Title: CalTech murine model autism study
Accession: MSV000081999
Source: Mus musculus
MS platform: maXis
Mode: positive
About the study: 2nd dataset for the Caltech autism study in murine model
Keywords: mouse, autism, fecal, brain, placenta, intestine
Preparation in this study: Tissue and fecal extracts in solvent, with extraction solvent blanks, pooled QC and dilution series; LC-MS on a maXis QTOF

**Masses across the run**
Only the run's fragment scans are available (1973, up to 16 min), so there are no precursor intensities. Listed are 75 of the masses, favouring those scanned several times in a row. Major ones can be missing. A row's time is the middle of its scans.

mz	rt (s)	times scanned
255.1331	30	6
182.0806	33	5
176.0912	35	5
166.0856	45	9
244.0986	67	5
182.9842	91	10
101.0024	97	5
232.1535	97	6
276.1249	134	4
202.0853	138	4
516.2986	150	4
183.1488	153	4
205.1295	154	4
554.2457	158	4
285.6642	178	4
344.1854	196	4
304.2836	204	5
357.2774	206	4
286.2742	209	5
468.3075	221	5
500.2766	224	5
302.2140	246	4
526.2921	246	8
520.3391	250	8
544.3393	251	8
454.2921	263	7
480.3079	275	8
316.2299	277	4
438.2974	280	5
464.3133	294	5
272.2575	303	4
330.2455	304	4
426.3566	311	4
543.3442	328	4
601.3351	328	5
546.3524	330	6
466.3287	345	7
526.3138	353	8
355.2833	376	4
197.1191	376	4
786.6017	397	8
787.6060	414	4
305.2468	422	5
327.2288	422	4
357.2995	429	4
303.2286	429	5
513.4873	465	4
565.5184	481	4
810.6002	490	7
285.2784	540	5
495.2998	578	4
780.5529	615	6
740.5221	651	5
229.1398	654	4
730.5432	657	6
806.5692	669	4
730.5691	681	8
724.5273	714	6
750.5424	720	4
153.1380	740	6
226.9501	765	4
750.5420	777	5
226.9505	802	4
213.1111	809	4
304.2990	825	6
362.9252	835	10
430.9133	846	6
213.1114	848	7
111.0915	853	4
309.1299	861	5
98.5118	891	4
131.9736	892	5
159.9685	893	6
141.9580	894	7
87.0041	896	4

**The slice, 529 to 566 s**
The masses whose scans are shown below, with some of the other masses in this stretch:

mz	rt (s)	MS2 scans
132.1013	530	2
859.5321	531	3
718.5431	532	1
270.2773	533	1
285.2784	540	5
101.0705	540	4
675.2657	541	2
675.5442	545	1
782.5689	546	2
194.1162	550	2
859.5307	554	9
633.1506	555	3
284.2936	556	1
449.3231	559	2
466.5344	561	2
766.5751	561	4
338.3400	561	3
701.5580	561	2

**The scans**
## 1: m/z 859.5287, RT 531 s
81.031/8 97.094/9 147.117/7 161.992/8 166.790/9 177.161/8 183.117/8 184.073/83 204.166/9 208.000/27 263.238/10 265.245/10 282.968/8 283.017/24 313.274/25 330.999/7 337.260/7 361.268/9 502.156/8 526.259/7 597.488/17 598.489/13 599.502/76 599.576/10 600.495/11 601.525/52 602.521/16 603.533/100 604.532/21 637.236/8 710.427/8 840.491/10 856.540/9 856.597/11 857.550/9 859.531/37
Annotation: By mass alone: 147.117 C11H15+. No formula scored well. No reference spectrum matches.

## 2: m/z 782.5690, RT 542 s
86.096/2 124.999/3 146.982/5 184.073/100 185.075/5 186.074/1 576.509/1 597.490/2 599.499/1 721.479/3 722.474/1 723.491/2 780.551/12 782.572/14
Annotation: Ion formula probably C44H81NO8P+. (p = 0.70). Likely class: Glycerophospholipids.
Peak formulas, by exact mass:
- 184.073: C5H15NO4P+
- 782.572: precursor

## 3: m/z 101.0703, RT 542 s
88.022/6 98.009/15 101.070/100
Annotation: Ion formula probably C4H9N2O+. This scan alone may not settle the call.

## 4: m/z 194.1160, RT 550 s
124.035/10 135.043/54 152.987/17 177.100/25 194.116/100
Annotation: Ion formula C11H16NO2+; adduct and structure open. This scan alone may not settle the call. (p = 0.92).
Peak formulas, by exact mass:
- 135.043: C8H7O2+ (C3H9N lost)
- 194.116: precursor

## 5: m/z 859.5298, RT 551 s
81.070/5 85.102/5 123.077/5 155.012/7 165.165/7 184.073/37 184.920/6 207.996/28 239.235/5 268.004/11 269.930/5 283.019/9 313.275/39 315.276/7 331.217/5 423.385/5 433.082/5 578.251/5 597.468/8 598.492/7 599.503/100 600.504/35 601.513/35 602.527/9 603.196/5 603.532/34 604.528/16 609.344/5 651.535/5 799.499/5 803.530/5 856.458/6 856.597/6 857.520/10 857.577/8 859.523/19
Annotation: By mass alone: 165.165 C12H21+, 85.102 C6H13+. No formula scored well. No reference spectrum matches.

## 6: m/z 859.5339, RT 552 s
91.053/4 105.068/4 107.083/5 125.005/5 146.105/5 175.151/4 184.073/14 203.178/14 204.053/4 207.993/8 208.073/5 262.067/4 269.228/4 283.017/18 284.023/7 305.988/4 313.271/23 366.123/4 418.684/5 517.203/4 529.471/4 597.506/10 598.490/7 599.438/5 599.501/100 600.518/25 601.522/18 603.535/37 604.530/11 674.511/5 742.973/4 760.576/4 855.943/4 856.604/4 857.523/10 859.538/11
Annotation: Probably PI 36:4, C45H79O13P, as [M+H]+. (p = 0.73).
Peak formulas, by exact mass:
- 203.178: C15H23+
- 269.228: C20H29+
- 283.017: C15H8O4P+
- 313.271: C19H37O3+
- 517.203: C20H38O13P+
- 599.501: C39H67O4+
- 601.522: C39H69O4+
- 603.535: C39H71O4+
- 859.538: precursor

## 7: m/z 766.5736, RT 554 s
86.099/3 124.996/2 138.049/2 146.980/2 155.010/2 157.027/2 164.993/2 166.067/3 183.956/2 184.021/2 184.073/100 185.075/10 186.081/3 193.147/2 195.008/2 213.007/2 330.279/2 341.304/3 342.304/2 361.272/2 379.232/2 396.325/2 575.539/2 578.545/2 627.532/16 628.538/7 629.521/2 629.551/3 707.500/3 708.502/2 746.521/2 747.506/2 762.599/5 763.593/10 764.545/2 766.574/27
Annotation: Ion formula C44H81NO7P+; adduct and structure open. (p = 0.99). Likely class: Glycerophospholipids.
Peak formulas, by exact mass:
- 184.073: C5H15NO4P+
- 627.532: C41H71O4+ (C3H10NO3P lost)
- 766.574: precursor

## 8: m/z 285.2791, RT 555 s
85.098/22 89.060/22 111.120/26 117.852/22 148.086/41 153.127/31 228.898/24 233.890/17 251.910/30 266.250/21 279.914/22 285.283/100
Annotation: Likely formula C18H36O2 ([M+H]+, ion C18H37O2+).

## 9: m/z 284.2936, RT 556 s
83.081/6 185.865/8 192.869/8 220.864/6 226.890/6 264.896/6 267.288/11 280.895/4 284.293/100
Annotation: Ion formula probably C18H38NO+.

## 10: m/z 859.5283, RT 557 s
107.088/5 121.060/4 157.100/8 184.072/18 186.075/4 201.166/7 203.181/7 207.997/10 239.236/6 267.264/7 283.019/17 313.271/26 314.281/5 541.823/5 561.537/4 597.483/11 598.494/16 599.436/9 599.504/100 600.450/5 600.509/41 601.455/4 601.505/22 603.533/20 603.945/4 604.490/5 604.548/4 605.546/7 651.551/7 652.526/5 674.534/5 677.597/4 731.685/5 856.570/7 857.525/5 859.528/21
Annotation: Probably PI 36:4, C45H79O13P, as [M+H]+. (p = 0.75).
Peak formulas, by exact mass:
- 157.100: C12H13+
- 239.236: C16H31O+
- 283.019: C8H12O9P+
- 313.271: C19H37O3+
- 599.504: C39H67O4+
- 603.533: C39H71O4+
- 605.546: C39H73O4+
- 651.551: C40H75O6+
- 859.528: precursor

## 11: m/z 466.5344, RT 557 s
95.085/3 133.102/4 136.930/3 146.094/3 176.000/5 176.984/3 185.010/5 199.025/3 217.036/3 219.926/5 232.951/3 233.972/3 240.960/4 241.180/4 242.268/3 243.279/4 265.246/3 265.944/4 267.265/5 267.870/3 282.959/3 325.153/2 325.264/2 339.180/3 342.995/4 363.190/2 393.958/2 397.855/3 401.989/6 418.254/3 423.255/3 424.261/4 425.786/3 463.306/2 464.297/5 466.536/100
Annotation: Ion formula probably C32H68N+.

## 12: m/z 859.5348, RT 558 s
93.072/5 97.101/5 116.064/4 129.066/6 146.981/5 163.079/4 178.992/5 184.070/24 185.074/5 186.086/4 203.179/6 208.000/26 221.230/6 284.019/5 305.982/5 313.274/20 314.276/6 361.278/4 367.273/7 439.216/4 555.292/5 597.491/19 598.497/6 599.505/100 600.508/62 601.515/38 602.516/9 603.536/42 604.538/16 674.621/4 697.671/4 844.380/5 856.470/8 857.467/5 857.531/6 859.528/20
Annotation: Likely formula C45H79O13P ([M+H]+, ion C45H80O13P+). (p = 0.75). Likely class: Glycerophospholipids.
Peak formulas, by exact mass:
- 97.101: C7H13+
- 203.179: C15H23+
- 313.274: C19H37O3+
- 555.292: C25H48O11P+
- 599.505: C39H67O4+
- 601.515: C39H69O4+
- 603.536: C39H71O4+
- 859.528: precursor

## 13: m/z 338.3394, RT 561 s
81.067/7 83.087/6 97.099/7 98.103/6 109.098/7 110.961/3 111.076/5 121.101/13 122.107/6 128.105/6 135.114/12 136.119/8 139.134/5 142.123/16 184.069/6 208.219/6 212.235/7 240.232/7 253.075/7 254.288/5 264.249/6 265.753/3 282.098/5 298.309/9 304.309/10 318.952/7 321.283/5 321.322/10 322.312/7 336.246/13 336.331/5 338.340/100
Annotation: Ion formula C22H44NO+; adduct and structure open. This scan alone may not settle the call.

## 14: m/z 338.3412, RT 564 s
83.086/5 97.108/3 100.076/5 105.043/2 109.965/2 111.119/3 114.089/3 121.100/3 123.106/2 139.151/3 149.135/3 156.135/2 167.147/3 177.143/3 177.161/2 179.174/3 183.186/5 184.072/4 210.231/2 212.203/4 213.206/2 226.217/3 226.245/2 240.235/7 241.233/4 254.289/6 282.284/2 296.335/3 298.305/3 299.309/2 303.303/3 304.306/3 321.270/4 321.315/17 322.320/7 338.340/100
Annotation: Probably FA 22:1 amide, C22H43NO, as [M+H]+.

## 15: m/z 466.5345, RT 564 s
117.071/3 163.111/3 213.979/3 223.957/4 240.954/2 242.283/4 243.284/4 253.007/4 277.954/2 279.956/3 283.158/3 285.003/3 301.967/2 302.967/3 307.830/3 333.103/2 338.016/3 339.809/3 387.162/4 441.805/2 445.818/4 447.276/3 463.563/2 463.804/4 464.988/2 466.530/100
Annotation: Ion formula probably C32H68N+.

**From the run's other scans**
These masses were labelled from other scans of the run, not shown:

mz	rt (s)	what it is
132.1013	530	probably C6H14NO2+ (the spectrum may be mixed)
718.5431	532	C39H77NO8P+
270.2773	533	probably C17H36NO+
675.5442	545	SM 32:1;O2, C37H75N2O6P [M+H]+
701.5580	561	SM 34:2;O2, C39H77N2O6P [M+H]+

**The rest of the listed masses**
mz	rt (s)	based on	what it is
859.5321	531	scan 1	unlabelled
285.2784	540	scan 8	probably C18H36O2 [M+H]+
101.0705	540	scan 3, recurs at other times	tentatively C4H9N2O+ (perhaps background, or a peak's tail)
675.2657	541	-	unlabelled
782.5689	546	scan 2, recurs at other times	tentatively C44H81NO8P+ (perhaps background, or a peak's tail)
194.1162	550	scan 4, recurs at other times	probably C11H16NO2+ (perhaps background, or a peak's tail)
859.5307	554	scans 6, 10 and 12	likely PI 36:4, C45H79O13P [M+H]+
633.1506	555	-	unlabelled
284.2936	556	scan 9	tentatively C18H38NO+
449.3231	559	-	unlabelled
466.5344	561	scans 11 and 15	tentatively C32H68N+
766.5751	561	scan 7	C44H81NO7P+
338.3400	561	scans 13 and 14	likely FA 22:1 amide, C22H43NO [M+H]+, usually a lab contaminant